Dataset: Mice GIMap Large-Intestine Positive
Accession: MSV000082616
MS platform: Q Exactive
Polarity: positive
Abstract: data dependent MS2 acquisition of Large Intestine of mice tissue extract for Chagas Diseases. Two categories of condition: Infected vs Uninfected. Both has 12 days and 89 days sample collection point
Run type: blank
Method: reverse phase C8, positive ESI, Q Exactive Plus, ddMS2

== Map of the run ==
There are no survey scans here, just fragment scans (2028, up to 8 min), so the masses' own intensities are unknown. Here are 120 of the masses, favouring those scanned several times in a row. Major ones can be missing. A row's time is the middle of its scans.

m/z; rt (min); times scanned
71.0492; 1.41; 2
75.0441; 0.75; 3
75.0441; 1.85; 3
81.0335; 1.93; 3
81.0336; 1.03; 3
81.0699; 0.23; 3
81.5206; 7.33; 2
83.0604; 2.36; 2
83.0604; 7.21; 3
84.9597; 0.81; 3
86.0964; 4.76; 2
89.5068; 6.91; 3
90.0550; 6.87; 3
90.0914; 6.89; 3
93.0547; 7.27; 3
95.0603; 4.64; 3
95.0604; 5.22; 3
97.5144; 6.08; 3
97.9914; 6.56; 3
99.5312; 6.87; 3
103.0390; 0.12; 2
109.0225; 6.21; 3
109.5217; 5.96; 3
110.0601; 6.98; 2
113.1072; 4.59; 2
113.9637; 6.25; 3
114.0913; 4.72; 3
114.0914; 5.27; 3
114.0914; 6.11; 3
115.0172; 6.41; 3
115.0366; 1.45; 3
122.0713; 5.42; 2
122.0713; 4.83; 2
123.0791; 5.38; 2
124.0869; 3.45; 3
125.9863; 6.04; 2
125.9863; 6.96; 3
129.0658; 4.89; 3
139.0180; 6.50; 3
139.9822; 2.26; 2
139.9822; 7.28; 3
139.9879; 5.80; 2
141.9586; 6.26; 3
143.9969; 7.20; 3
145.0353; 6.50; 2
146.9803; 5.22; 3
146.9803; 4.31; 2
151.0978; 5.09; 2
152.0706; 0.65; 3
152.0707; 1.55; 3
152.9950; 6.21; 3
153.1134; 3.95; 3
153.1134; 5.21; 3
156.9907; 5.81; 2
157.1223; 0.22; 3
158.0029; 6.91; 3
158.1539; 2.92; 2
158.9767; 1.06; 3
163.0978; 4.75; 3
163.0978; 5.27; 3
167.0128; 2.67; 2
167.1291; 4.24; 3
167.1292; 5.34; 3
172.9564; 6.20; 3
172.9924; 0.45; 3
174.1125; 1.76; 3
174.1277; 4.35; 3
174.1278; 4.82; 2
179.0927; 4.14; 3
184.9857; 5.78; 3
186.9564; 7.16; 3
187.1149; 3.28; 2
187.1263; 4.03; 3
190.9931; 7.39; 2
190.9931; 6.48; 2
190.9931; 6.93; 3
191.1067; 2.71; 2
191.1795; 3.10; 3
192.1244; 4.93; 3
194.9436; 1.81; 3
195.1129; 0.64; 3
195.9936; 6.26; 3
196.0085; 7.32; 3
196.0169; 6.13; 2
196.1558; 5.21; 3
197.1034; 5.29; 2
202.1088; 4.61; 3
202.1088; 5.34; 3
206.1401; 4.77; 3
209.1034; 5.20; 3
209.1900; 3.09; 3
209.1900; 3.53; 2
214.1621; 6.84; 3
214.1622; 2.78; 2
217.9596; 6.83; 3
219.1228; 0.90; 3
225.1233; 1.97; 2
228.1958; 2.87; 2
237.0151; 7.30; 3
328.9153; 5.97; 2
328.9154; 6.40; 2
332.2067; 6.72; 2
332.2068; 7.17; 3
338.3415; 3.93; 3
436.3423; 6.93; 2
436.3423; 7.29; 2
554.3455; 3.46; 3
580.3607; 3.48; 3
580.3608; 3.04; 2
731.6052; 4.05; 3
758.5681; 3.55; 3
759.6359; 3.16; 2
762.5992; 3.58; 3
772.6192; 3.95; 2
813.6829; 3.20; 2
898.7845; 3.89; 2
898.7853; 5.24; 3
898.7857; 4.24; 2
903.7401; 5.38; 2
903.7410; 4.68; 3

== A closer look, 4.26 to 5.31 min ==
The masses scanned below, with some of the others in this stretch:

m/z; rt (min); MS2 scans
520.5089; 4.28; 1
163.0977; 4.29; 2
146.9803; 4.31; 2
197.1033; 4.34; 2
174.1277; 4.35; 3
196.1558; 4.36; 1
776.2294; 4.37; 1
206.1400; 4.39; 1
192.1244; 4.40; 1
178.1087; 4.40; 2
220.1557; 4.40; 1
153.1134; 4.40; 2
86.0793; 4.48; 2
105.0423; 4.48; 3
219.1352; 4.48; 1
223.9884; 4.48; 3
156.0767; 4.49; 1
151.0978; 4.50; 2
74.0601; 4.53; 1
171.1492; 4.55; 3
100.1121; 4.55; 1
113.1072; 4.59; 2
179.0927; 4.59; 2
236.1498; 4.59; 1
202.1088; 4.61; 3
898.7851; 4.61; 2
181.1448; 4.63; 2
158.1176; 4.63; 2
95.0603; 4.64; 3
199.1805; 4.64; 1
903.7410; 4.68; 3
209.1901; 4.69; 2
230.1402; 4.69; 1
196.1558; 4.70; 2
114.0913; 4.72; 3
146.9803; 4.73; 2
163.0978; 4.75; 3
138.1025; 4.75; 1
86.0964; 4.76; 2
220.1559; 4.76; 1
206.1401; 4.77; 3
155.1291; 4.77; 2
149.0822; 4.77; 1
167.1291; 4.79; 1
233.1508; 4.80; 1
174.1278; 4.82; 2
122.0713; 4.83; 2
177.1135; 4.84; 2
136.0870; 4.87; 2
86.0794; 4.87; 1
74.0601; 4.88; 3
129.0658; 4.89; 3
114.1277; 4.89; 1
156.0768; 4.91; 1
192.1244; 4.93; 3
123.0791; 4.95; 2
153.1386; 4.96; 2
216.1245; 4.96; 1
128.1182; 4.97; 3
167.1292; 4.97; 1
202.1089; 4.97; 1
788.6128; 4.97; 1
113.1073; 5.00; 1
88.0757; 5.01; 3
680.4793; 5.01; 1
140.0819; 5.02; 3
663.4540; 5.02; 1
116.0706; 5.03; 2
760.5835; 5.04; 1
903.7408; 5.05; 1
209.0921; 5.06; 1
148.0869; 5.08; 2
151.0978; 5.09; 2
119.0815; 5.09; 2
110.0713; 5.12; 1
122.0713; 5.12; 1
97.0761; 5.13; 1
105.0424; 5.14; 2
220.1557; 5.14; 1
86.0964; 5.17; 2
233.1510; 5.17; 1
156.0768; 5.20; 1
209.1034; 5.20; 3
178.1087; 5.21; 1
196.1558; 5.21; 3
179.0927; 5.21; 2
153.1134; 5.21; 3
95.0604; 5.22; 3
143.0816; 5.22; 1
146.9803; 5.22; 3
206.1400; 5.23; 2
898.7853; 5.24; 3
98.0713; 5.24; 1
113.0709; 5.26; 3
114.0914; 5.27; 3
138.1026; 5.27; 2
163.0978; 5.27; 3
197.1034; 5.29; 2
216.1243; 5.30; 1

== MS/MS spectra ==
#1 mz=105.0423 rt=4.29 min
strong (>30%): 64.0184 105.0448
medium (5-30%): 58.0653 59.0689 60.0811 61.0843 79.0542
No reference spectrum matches. No formula scored well.

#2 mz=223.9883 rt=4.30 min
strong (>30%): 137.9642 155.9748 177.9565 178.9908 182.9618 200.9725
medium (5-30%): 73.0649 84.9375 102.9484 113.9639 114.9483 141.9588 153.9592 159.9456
Reads as inorganic or metal-containing ion. Confidence 0.80.

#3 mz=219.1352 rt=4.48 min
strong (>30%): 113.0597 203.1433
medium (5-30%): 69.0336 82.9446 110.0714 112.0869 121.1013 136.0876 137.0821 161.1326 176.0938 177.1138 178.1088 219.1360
The ion is C10H15N6+. This ion alone may not settle the call.

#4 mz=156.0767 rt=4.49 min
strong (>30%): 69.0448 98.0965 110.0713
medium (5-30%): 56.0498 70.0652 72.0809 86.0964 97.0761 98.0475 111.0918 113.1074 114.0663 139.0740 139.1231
[M+H]+ of C6H9N3O2, probably histidine, NC(Cc1c[nH]cn1)C(=O)O. Confidence 0.71.
Chance of each structure for C6H9N3O2 [M+H]+:
histidine, NC(Cc1c[nH]cn1)C(=O)O: 0.71
not listed: 0.29
Peaks:
56.0498: C3H6N+ (loss of C3H4N2O2)
69.0448: C3H5N2+ (loss of C3H5NO2)
70.0652: C4H8N+ (loss of C2H2N2O2)
72.0809: C4H10N+ (loss of C2N2O2)
97.0761: C5H9N2+ (loss of CHNO2)
110.0713: C5H8N3+ histidine immonium
114.0663: C4H8N3O+ (loss of C2H2O)

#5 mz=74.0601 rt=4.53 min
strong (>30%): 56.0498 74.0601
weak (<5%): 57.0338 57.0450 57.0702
Ion C3H8NO+, likely [M+H]+ of C3H7NO; structure open. Confidence 0.95.
Chance of each structure for C3H7NO [M+H]+:
Aminoacetone, CC(=O)CN: 0.42
Acetone oxime, CC(C)=NO: 0.06
N-Methylacetamide, CNC(C)=O: 0.03
3-Aminopropanal, NCCC=O: 0.03
not listed: 0.46
Peaks:
56.0498: C3H6N+ (loss of H2O)
57.0338: C3H5O+ (loss of NH3)
74.0601: C3H8NO+ precursor

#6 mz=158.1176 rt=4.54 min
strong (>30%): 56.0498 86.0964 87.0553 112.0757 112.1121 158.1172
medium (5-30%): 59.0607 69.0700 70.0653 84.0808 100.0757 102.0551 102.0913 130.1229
Ion C8H16NO2+, likely [M+H]+ of C8H15NO2; structure open. Confidence 0.85.
Chance of each structure for C8H15NO2 [M+H]+:
2-(ethenylamino)-4-methylpentanoic acid, C=CNC(CC(C)C)C(=O)O: 0.13
2-methyl-4-(2-methylpropyl)-1,3-oxazolidin-5-one, CC(C)CC1NC(C)OC1=O: 0.04
not listed: 0.83
Peaks:
56.0498: C3H6N+ (loss of C5H10O2)
69.0700: C5H9+ (loss of C3H7NO2)
70.0653: C4H8N+ (loss of C4H8O2)
84.0808: C5H10N+ (loss of C3H6O2)
86.0964: C5H12N+ (loss of C3H4O2)
100.0757: C5H10NO+ (loss of C3H6O)
102.0551: C4H8NO2+ (loss of C4H8)
102.0913: C5H12NO+ (loss of C3H4O)
112.0757: C6H10NO+ (loss of C2H6O)
112.1121: C7H14N+ (loss of CH2O2)
130.1229: C7H16NO+ (loss of CO)
158.1172: C8H16NO2+ precursor

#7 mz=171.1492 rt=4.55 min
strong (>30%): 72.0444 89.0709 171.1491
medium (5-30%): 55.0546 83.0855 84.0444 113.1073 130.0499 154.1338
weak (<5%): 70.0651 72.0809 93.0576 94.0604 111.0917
Ion C9H19N2O+, likely [M+H]+ of C9H18N2O; structure open. Confidence 0.88.
Chance of each structure for C9H18N2O [M+H]+:
3-Cyclohexyl-1,1-dimethylurea, CN(C)C(=O)NC1CCCCC1: 0.27
not listed: 0.73
Peaks:
55.0546: C4H7+ (loss of C5H12N2O)
70.0651: C4H8N+ (loss of C5H11NO)
72.0444: C3H6NO+ (loss of C6H13N)
72.0809: C4H10N+ (loss of C5H9NO)
83.0855: C6H11+ (loss of C3H8N2O)
84.0444: C4H6NO+ (loss of C5H13N)
89.0709: C3H9N2O+ (loss of C6H10)
111.0917: C6H11N2+ (loss of C3H8O)
113.1073: C6H13N2+ (loss of C3H6O)
171.1491: C9H19N2O+ precursor

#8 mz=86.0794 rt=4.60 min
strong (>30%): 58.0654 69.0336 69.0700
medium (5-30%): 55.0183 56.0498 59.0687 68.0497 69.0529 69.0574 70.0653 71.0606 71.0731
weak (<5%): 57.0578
Ion C4H9N2+, likely [M+H]+ of C4H8N2; structure open. What was isolated is the M+1 isotope of that ion. Confidence 0.80.

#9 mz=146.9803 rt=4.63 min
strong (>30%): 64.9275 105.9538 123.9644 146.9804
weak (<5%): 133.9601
Probably not a sample metabolite as such: magnesium adduct ion, MgC2H4N2O2Cl+. Confidence 0.69.

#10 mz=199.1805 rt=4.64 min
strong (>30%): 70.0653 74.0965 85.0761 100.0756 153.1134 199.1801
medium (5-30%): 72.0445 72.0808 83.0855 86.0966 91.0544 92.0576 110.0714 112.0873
Ion formula probably C11H23N2O+. Confidence 0.61.
Chance of each structure for C11H22N2O [M+H]+:
3-cyclohexyl-1,1-diethylurea, CCN(CC)C(=O)NC1CCCCC1: 0.14
N,N-dibutylaziridine-2-carboxamide, CCCCN(CCCC)C(=O)C1CN1: 0.04
not listed: 0.82
Peaks:
70.0653: C4H8N+ (loss of C7H15NO)
72.0445: C3H6NO+ (loss of C8H17N)
72.0808: C4H10N+ (loss of C7H13NO)
74.0965: C4H12N+ (loss of C7H11NO)
83.0855: C6H11+ (loss of C5H12N2O)
85.0761: C4H9N2+ (loss of C7H14O)
86.0966: C5H12N+ (loss of C6H11NO)
91.0544: C7H7+
100.0756: C5H10NO+ (loss of C6H13N)
199.1801: C11H23N2O+ precursor

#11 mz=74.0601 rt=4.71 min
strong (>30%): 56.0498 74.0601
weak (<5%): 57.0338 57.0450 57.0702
Tentatively Aminoacetone, CC(=O)CN (C3H7NO, [M+H]+). Confidence 0.52.
Chance of each structure for C3H7NO [M+H]+:
Aminoacetone, CC(=O)CN: 0.52
not listed: 0.48
Peaks:
56.0498: C3H6N+ (loss of H2O)
57.0338: C3H5O+ (loss of NH3)
74.0601: C3H8NO+ precursor

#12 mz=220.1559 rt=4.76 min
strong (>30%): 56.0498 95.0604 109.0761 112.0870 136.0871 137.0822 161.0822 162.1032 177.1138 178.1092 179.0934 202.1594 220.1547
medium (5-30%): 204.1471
Ion formula probably C11H18N5+. Confidence 0.52.
Peaks:
56.0498: C3H6N+ (loss of C8H12N4)
95.0604: C5H7N2+ (loss of C6H11N3)
109.0761: C6H9N2+ (loss of C5H9N3)
112.0870: C5H10N3+ (loss of C6H8N2)
136.0871: C7H10N3+ (loss of C4H8N2)
137.0822: C6H9N4+ (loss of C5H9N)
161.0822: C8H9N4+ (loss of C3H9N)
162.1032: C9H12N3+ (loss of C2H6N2)
178.1092: C8H12N5+ (loss of C3H6)
220.1547: C11H18N5+ precursor

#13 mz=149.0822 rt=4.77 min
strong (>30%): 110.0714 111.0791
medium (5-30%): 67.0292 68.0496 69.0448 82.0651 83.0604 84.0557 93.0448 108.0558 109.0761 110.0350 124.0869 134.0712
Ion formula probably C7H9N4+. Confidence 0.90.
Peaks:
67.0292: C3H3N2+ (loss of C4H6N2)
68.0496: C4H6N+ (loss of C3H3N3)
69.0448: C3H5N2+ (loss of C4H4N2)
82.0651: C5H8N+ (loss of C2HN3)
83.0604: C4H7N2+ (loss of C3H2N2)
84.0557: C3H6N3+ (loss of C4H3N)
93.0448: C5H5N2+ (loss of C2H4N2)
108.0558: C5H6N3+ (loss of C2H3N)
109.0761: C6H9N2+ (loss of CN2)
110.0714: C5H8N3+ (loss of C2HN)

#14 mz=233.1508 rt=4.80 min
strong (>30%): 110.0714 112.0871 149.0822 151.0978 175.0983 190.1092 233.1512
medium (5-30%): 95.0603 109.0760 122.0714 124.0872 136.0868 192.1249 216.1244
The ion is C11H17N6+. A better scan would help confirm this. Confidence 0.91.
Peaks:
95.0603: C5H7N2+ (loss of C6H10N4)
109.0760: C6H9N2+ (loss of C5H8N4)
110.0714: C5H8N3+ (loss of C6H9N3)
112.0871: C5H10N3+ (loss of C6H7N3)
122.0714: C6H8N3+ (loss of C5H9N3)
124.0872: C6H10N3+ (loss of C5H7N3)
136.0868: C7H10N3+ (loss of C4H7N3)
149.0822: C7H9N4+ (loss of C4H8N2)
151.0978: C7H11N4+ (loss of C4H6N2)
175.0983: C9H11N4+ (loss of C2H6N2)
190.1092: C9H12N5+ (loss of C2H5N)
192.1249: C9H14N5+ (loss of C2H3N)
216.1244: C11H14N5+ (loss of NH3)
233.1512: C11H17N6+ precursor

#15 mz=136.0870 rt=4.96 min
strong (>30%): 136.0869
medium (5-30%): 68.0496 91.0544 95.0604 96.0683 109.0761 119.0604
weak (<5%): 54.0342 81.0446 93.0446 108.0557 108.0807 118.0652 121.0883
The ion is C7H10N3+. Confidence 1.00.
Peaks:
54.0342: C3H4N+ (loss of C4H6N2)
68.0496: C4H6N+ (loss of C3H4N2)
81.0446: C4H5N2+ (loss of C3H5N)
93.0446: C5H5N2+ (loss of C2H5N)
95.0604: C5H7N2+ (loss of C2H3N)
108.0557: C5H6N3+ (loss of C2H4)
109.0761: C6H9N2+ (loss of HCN)
119.0604: C7H7N2+ (loss of NH3)
136.0869: C7H10N3+ precursor

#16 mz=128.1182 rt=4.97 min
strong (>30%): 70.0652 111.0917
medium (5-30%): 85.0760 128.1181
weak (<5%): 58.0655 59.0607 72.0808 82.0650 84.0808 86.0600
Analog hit: 1-Methylhistamine | Cn1cnc(CCN)c1 | [M+H]+ | delta +2.0157 | +H2. Formula C6H13N3, [M+H]+. The link is tentative.
Peaks:
58.0655: C3H8N+ (loss of C3H6N2)
70.0652: C4H8N+ (loss of C2H6N2)
82.0650: C5H8N+ (loss of CH6N2)
84.0808: C5H10N+ (loss of CH4N2)
111.0917: C6H11N2+ (loss of NH3)
128.1181: C6H14N3+ precursor

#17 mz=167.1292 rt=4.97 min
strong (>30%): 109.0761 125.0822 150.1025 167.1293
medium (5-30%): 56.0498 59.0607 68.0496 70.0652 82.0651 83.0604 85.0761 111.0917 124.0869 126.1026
The ion is C8H15N4+. Confidence 1.00.
Peaks:
56.0498: C3H6N+ (loss of C5H9N3)
59.0607: C2H7N2+ (loss of C6H8N2)
68.0496: C4H6N+ (loss of C4H9N3)
70.0652: C4H8N+ (loss of C4H7N3)
82.0651: C5H8N+ (loss of C3H7N3)
83.0604: C4H7N2+ (loss of C4H8N2)
85.0761: C4H9N2+ (loss of C4H6N2)
109.0761: C6H9N2+ (loss of C2H6N2)
111.0917: C6H11N2+ (loss of C2H4N2)
124.0869: C6H10N3+ (loss of C2H5N)
125.0822: C5H9N4+ (loss of C3H6)
126.1026: C6H12N3+ (loss of C2H3N)
150.1025: C8H12N3+ (loss of NH3)
167.1293: C8H15N4+ precursor

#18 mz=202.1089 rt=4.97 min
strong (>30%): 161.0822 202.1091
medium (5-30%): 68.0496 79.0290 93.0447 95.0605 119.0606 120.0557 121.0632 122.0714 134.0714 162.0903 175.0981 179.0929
The ion is C10H12N5+. Confidence 0.99.
Peaks:
68.0496: C4H6N+ (loss of C6H6N4)
79.0290: C4H3N2+ (loss of C6H9N3)
93.0447: C5H5N2+ (loss of C5H7N3)
95.0605: C5H7N2+ (loss of C5H5N3)
119.0606: C7H7N2+ (loss of C3H5N3)
120.0557: C6H6N3+ (loss of C4H6N2)
122.0714: C6H8N3+ (loss of C4H4N2)
134.0714: C7H8N3+ (loss of C3H4N2)
161.0822: C8H9N4+ (loss of C2H3N)
162.0903: C8H10N4+•
175.0981: C9H11N4+ (loss of HCN)
202.1091: C10H12N5+ precursor

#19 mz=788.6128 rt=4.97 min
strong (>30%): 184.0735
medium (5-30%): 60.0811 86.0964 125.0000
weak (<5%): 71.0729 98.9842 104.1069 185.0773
Level 3: PC 36:1 | C44H86NO8P | [M+H]+.
Peaks:
60.0811: C3H10N+
86.0964: C5H12N+
125.0000: C2H6O4P+
184.0735: C5H15NO4P+

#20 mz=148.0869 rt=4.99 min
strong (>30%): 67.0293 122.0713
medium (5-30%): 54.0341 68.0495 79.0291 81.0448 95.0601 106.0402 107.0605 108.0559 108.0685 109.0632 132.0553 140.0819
Ion formula probably C8H10N3+. Confidence 0.61.
Peaks:
54.0341: C3H4N+ (loss of C5H6N2)
67.0293: C3H3N2+ (loss of C5H7N)
68.0495: C4H6N+ (loss of C4H4N2)
79.0291: C4H3N2+ (loss of C4H7N)
81.0448: C4H5N2+ (loss of C4H5N)
95.0601: C5H7N2+ (loss of C3H3N)
106.0402: C5H4N3+ (loss of C3H6)
107.0605: C6H7N2+ (loss of C2H3N)
108.0559: C5H6N3+ (loss of C3H4)
108.0685: C6H8N2+•
122.0713: C6H8N3+ (loss of C2H2)
132.0553: C7H6N3+ (loss of CH4)

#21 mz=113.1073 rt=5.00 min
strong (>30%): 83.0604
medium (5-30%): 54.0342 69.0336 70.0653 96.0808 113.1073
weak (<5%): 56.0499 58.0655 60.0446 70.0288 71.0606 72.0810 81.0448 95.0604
The ion is C6H13N2+. Confidence 1.00.
Peaks:
54.0342: C3H4N+ (loss of C3H9N)
70.0653: C4H8N+ (loss of C2H5N)
83.0604: C4H7N2+ (loss of C2H6)
96.0808: C6H10N+ (loss of NH3)
113.1073: C6H13N2+ precursor

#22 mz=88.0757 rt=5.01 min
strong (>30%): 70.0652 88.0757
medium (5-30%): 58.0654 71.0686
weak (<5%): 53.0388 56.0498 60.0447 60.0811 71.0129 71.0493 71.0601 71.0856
Ion C4H10NO+, likely [M+H]+ of C4H9NO; structure open. Confidence 0.98.
Chance of each structure for C4H9NO [M+H]+:
2-(1-Aziridinyl)ethanol, OCCN1CC1: 0.09
pyrrolidin-3-ol, OC1CCNC1: 0.04
not listed: 0.87
Peaks:
58.0654: C3H8N+ (loss of CH2O)
60.0447: C2H6NO+ (loss of C2H4)
60.0811: C3H10N+ (loss of CO)
70.0652: C4H8N+ (loss of H2O)
71.0493: C4H7O+ (loss of NH3)
88.0757: C4H10NO+ precursor

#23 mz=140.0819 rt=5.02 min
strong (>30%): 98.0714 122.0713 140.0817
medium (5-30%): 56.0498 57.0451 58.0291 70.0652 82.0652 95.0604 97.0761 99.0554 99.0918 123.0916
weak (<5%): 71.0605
Ion C6H10N3O+, likely [M+H]+ of C6H9N3O; structure open. Confidence 0.84.
Peaks:
56.0498: C3H6N+ (loss of C3H4N2O)
57.0451: C2H5N2+ (loss of C4H5NO)
58.0291: C2H4NO+ (loss of C4H6N2)
70.0652: C4H8N+ (loss of C2H2N2O)
71.0605: C3H7N2+ (loss of C3H3NO)
82.0652: C5H8N+ (loss of CH2N2O)
95.0604: C5H7N2+ (loss of CH3NO)
97.0761: C5H9N2+ (loss of HNCO)
98.0714: C4H8N3+ (loss of C2H2O)
99.0554: C4H7N2O+ (loss of C2H3N)
122.0713: C6H8N3+ (loss of H2O)
140.0817: C6H10N3O+ precursor

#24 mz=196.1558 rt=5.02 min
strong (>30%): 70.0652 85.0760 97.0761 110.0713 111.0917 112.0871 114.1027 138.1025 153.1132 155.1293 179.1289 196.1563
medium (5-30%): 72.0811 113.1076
The ion is C9H18N5+. Confidence 0.98.
Peaks:
70.0652: C4H8N+ (loss of C5H10N4)
72.0811: C4H10N+ (loss of C5H8N4)
85.0760: C4H9N2+ (loss of C5H9N3)
97.0761: C5H9N2+ (loss of C4H9N3)
110.0713: C5H8N3+ (loss of C4H10N2)
111.0917: C6H11N2+ (loss of C3H7N3)
112.0871: C5H10N3+ (loss of C4H8N2)
113.1076: C6H13N2+ (loss of C3H5N3)
114.1027: C5H12N3+ (loss of C4H6N2)
138.1025: C7H12N3+ (loss of C2H6N2)
153.1132: C7H13N4+ (loss of C2H5N)
155.1293: C7H15N4+ (loss of C2H3N)
179.1289: C9H15N4+ (loss of NH3)
196.1563: C9H18N5+ precursor

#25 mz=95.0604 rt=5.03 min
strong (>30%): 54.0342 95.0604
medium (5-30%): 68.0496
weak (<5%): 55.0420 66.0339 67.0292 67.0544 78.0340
The ion is C5H7N2+. Confidence 1.00.
Peaks:
54.0342: C3H4N+ (loss of C2H3N)
68.0496: C4H6N+ (loss of HCN)
78.0340: C5H4N+ (loss of NH3)
95.0604: C5H7N2+ precursor

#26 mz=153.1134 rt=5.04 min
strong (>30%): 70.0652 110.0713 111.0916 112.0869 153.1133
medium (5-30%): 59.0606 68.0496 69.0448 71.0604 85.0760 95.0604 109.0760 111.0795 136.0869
The ion is C7H13N4+. Confidence 1.00.
Peaks:
59.0606: C2H7N2+ (loss of C5H6N2)
68.0496: C4H6N+ (loss of C3H7N3)
69.0448: C3H5N2+ (loss of C4H8N2)
70.0652: C4H8N+ (loss of C3H5N3)
71.0604: C3H7N2+ (loss of C4H6N2)
85.0760: C4H9N2+ (loss of C3H4N2)
95.0604: C5H7N2+ (loss of C2H6N2)
109.0760: C6H9N2+ (loss of CH4N2)
110.0713: C5H8N3+ (loss of C2H5N)
111.0916: C6H11N2+ (loss of CH2N2)
112.0869: C5H10N3+ (loss of C2H3N)
136.0869: C7H10N3+ (loss of NH3)
153.1133: C7H13N4+ precursor

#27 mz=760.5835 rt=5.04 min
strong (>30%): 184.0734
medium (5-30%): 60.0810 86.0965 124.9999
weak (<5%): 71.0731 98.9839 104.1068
Fragments are those of a phosphatidylcholine. Mass fits PC 34:1, C42H82NO8P, as [M+H]+.
Peaks:
60.0810: C3H10N+
86.0965: C5H12N+
124.9999: C2H6O4P+
184.0734: C5H15NO4P+

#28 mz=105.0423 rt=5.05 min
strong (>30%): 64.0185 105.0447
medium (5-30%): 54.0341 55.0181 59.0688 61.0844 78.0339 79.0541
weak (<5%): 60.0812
The ion is C6H5N2+. Confidence 0.91.
Peaks:
64.0185: C4H2N+ (loss of C2H3N)
78.0339: C5H4N+ (loss of HCN)
105.0447: C6H5N2+ precursor

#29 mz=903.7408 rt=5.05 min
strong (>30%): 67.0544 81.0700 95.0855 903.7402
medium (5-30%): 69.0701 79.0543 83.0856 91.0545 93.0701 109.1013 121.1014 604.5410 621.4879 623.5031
Ion C57H100NaO6+, likely [M+Na]+ of C57H100O6; structure open. Confidence 0.92. Likely class: Glycerolipids.
Peaks:
67.0544: C5H7+
69.0701: C5H9+
79.0543: C6H7+
81.0700: C6H9+
83.0856: C6H11+
91.0545: C7H7+
93.0701: C7H9+
95.0855: C7H11+
109.1013: C8H13+
121.1014: C9H13+
903.7402: C57H100NaO6+ precursor

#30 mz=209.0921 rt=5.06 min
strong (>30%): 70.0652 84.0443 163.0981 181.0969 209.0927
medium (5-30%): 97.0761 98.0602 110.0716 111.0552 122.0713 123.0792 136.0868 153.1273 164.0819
The ion is C10H13N2O3+. Confidence 0.93.
Peaks:
70.0652: C4H8N+ (loss of C6H5NO3)
84.0443: C4H6NO+ (loss of C6H7NO2)
97.0761: C5H9N2+ (loss of C5H4O3)
98.0602: C5H8NO+ (loss of C5H5NO2)
111.0552: C5H7N2O+ (loss of C5H6O2)
181.0969: C9H13N2O2+ (loss of CO)
209.0927: C10H13N2O3+ precursor

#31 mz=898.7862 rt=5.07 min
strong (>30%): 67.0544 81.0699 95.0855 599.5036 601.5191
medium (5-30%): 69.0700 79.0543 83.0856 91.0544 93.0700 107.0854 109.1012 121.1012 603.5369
triacylglycerol; TG 54:5; C57H100O6; [M+NH4]+.
Peaks:
67.0544: C5H7+
69.0700: C5H9+
79.0543: C6H7+
81.0699: C6H9+
83.0856: C6H11+
91.0544: C7H7+
93.0700: C7H9+
95.0855: C7H11+
107.0854: C8H11+
109.1012: C8H13+
121.1012: C9H13+
599.5036: C39H67O4+
601.5191: C39H69O4+
603.5369: C39H71O4+

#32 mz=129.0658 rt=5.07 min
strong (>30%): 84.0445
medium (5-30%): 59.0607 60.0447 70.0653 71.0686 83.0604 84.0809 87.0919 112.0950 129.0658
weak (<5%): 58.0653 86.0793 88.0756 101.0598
The ion is C5H9N2O2+. Confidence 1.00. Likely class: Carboxylic acids and derivatives.
Chance of each structure for C5H10N2O3 [M+H-H2O]+:
Glutamine, NC(=O)CCC(N)C(=O)O: 0.31
2-acetamido-3-aminopropanoic acid, CC(=O)NC(CN)C(=O)O: 0.14
CC(=O)NCC(N)C(=O)O: 0.06
not listed: 0.49
Peaks:
59.0607: C2H7N2+ (loss of C3H2O2)
60.0447: C2H6NO+ (loss of C3H3NO)
70.0653: C4H8N+ (loss of CHNO2)
83.0604: C4H7N2+ (loss of CH2O2)
84.0445: C4H6NO+ (loss of CH3NO)
129.0658: C5H9N2O2+ precursor

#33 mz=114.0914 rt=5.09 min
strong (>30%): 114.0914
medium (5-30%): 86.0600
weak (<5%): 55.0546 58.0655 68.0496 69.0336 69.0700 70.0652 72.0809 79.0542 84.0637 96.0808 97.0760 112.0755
The ion is C6H12NO+. Confidence 1.00.
Peaks:
55.0546: C4H7+ (loss of C2H5NO)
58.0655: C3H8N+ (loss of C3H4O)
68.0496: C4H6N+ (loss of C2H6O)
69.0336: C4H5O+ (loss of C2H7N)
69.0700: C5H9+ (loss of CH3NO)
70.0652: C4H8N+ (loss of C2H4O)
72.0809: C4H10N+ (loss of C2H2O)
79.0542: C6H7+ (loss of H2O + NH3)
86.0600: C4H8NO+ (loss of C2H4)
96.0808: C6H10N+ (loss of H2O)
114.0914: C6H12NO+ precursor

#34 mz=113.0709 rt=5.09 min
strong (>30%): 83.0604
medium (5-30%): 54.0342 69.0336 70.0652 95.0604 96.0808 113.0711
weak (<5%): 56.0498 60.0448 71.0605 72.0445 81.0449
The ion is C5H9N2O+. Confidence 1.00.
Peaks:
54.0342: C3H4N+ (loss of C2H5NO)
69.0336: C4H5O+ (loss of CH4N2)
70.0652: C4H8N+ (loss of HNCO)
81.0449: C4H5N2+ (loss of CH4O)
83.0604: C4H7N2+ (loss of CH2O)
95.0604: C5H7N2+ (loss of H2O)
113.0711: C5H9N2O+ precursor

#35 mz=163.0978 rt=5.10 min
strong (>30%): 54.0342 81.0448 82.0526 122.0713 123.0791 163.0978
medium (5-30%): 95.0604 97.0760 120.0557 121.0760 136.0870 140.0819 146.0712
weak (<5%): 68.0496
The ion is C8H11N4+. Confidence 1.00.
Peaks:
54.0342: C3H4N+ (loss of C5H7N3)
68.0496: C4H6N+ (loss of C4H5N3)
81.0448: C4H5N2+ (loss of C4H6N2)
95.0604: C5H7N2+ (loss of C3H4N2)
97.0760: C5H9N2+ (loss of C3H2N2)
120.0557: C6H6N3+ (loss of C2H5N)
121.0760: C7H9N2+ (loss of CH2N2)
122.0713: C6H8N3+ (loss of C2H3N)
123.0791: C6H9N3+•
136.0870: C7H10N3+ (loss of HCN)
146.0712: C8H8N3+ (loss of NH3)
163.0978: C8H11N4+ precursor

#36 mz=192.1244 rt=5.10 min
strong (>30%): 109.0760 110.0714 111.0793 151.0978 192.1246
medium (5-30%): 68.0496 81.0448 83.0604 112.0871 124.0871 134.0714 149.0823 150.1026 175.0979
The ion is C9H14N5+. Confidence 1.00.
Peaks:
68.0496: C4H6N+ (loss of C5H8N4)
81.0448: C4H5N2+ (loss of C5H9N3)
83.0604: C4H7N2+ (loss of C5H7N3)
109.0760: C6H9N2+ (loss of C3H5N3)
110.0714: C5H8N3+ (loss of C4H6N2)
112.0871: C5H10N3+ (loss of C4H4N2)
124.0871: C6H10N3+ (loss of C3H4N2)
134.0714: C7H8N3+ (loss of C2H6N2)
149.0823: C7H9N4+ (loss of C2H5N)
150.1026: C8H12N3+ (loss of CH2N2)
151.0978: C7H11N4+ (loss of C2H3N)
175.0979: C9H11N4+ (loss of NH3)
192.1246: C9H14N5+ precursor

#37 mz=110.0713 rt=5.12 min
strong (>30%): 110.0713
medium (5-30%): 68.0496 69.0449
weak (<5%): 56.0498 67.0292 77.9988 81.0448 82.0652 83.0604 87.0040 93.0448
The ion is C5H8N3+. Confidence 1.00.
Peaks:
56.0498: C3H6N+ (loss of C2H2N2)
67.0292: C3H3N2+ (loss of C2H5N)
68.0496: C4H6N+ (loss of CH2N2)
69.0449: C3H5N2+ (loss of C2H3N)
81.0448: C4H5N2+ (loss of CH3N)
83.0604: C4H7N2+ (loss of HCN)
93.0448: C5H5N2+ (loss of NH3)
110.0713: C5H8N3+ precursor

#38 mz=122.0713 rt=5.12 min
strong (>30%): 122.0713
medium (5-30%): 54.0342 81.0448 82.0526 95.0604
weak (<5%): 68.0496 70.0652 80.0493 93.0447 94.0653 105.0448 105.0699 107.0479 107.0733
The ion is C6H8N3+. Confidence 1.00.
Peaks:
54.0342: C3H4N+ (loss of C3H4N2)
68.0496: C4H6N+ (loss of C2H2N2)
80.0493: C5H6N+ (loss of CH2N2)
81.0448: C4H5N2+ (loss of C2H3N)
95.0604: C5H7N2+ (loss of HCN)
105.0448: C6H5N2+ (loss of NH3)
122.0713: C6H8N3+ precursor

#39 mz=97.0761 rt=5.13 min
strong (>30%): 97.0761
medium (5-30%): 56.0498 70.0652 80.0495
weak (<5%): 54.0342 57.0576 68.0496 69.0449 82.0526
The ion is C5H9N2+. Confidence 1.00.
Peaks:
54.0342: C3H4N+ (loss of C2H5N)
56.0498: C3H6N+ (loss of C2H3N)
68.0496: C4H6N+ (loss of CH3N)
69.0449: C3H5N2+ (loss of C2H4)
70.0652: C4H8N+ (loss of HCN)
80.0495: C5H6N+ (loss of NH3)
97.0761: C5H9N2+ precursor

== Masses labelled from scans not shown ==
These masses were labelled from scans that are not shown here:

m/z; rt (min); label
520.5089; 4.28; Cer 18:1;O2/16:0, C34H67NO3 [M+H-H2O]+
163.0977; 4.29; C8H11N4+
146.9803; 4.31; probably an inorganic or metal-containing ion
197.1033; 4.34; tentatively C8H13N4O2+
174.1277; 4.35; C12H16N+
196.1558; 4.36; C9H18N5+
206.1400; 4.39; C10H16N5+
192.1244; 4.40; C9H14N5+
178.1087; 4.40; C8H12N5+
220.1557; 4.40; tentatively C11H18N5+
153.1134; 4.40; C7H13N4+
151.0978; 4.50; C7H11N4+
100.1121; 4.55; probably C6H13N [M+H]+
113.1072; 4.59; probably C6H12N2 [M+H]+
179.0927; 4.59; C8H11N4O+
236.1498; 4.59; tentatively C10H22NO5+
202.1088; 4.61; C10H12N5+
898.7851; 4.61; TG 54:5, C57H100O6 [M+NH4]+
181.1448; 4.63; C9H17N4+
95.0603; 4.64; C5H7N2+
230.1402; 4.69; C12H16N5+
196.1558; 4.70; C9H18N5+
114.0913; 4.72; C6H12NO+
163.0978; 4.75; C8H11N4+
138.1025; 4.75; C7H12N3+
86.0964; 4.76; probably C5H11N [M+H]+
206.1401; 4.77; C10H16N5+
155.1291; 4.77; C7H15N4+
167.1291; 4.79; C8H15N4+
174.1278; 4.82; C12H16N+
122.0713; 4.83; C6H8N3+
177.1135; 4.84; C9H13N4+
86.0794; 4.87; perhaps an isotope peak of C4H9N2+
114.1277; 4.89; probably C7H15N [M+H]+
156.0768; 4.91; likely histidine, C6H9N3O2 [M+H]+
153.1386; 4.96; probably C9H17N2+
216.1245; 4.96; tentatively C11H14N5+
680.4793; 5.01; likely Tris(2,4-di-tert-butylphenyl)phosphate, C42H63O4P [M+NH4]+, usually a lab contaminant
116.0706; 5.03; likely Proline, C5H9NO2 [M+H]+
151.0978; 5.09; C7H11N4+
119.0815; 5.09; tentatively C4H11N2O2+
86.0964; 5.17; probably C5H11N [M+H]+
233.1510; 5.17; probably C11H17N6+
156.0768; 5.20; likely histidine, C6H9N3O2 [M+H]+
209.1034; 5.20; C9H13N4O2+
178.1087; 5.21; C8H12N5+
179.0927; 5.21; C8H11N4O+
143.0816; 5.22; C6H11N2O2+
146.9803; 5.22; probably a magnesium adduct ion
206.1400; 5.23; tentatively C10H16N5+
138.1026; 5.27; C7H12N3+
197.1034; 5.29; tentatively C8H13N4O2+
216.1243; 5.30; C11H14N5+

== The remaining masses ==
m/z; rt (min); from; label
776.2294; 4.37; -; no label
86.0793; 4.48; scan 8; perhaps an isotope peak of C4H9N2+
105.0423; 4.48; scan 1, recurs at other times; no label (perhaps background, or a peak's tail)
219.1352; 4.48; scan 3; probably C10H15N6+
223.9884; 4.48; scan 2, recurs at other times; probably an inorganic or metal-containing ion (perhaps background, or a peak's tail)
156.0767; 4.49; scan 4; likely histidine, C6H9N3O2 [M+H]+
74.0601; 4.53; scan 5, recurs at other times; probably C3H7NO [M+H]+ (perhaps background, or a peak's tail)
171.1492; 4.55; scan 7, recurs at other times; probably C9H18N2O [M+H]+ (perhaps background, or a peak's tail)
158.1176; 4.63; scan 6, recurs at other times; probably C8H15NO2 [M+H]+ (perhaps background, or a peak's tail)
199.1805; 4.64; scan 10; tentatively C11H23N2O+
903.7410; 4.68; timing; probably [M+Na]+ of the molecule that gives 898.7851 (TG 54:5)
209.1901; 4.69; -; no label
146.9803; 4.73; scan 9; probably a magnesium adduct ion
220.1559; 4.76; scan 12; tentatively C11H18N5+
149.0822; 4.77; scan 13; tentatively C7H9N4+
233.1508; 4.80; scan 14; probably C11H17N6+
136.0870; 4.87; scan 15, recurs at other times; C7H10N3+ (perhaps background, or a peak's tail)
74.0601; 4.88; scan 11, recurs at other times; tentatively Aminoacetone, C3H7NO [M+H]+ (perhaps background, or a peak's tail)
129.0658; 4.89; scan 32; C5H9N2O2+
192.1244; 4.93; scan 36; C9H14N5+
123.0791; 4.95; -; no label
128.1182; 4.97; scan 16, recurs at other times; probably C6H13N3 [M+H]+ (perhaps background, or a peak's tail)
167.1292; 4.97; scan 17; C8H15N4+
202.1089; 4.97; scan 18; C10H12N5+
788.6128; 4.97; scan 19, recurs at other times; PC 36:1, C44H86NO8P [M+H]+ (perhaps background, or a peak's tail)
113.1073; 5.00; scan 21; C6H13N2+
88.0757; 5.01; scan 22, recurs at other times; probably C4H9NO [M+H]+ (perhaps background, or a peak's tail)
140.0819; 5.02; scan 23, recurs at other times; probably C6H9N3O [M+H]+ (perhaps background, or a peak's tail)
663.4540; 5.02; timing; probably [M+H]+ of the molecule that gives 680.4793 (likely Tris(2,4-di-tert-butylphenyl)phosphate), usually a lab contaminant
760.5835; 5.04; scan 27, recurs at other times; PC 34:1, C42H82NO8P [M+H]+ (perhaps background, or a peak's tail)
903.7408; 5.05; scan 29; probably C57H100O6 [M+Na]+
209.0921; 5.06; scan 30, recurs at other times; C10H13N2O3+ (perhaps background, or a peak's tail)
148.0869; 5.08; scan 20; tentatively C8H10N3+
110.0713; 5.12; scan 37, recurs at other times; C5H8N3+ (perhaps background, or a peak's tail)
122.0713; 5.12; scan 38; C6H8N3+
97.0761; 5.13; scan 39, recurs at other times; C5H9N2+ (perhaps background, or a peak's tail)
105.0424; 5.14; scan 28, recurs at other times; C6H5N2+ (perhaps background, or a peak's tail)
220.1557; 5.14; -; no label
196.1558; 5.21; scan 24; C9H18N5+
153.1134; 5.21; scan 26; C7H13N4+
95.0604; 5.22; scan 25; C5H7N2+
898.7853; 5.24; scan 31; TG 54:5, C57H100O6 [M+NH4]+
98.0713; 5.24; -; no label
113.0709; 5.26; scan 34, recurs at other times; C5H9N2O+ (perhaps background, or a peak's tail)
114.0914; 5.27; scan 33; C6H12NO+
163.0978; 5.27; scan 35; C8H11N4+

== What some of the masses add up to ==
- At 4.61 min, 2 masses probably come from one molecule, TG 54:5 (C57H100O6): 898.7851 [M+NH4]+ and 903.7410 [M+Na]+.
- At 5.01 min, 2 masses probably come from one molecule, likely Tris(2,4-di-tert-butylphenyl)phosphate (C42H63O4P), usually a lab contaminant: 680.4793 [M+NH4]+ and 663.4540 [M+H]+.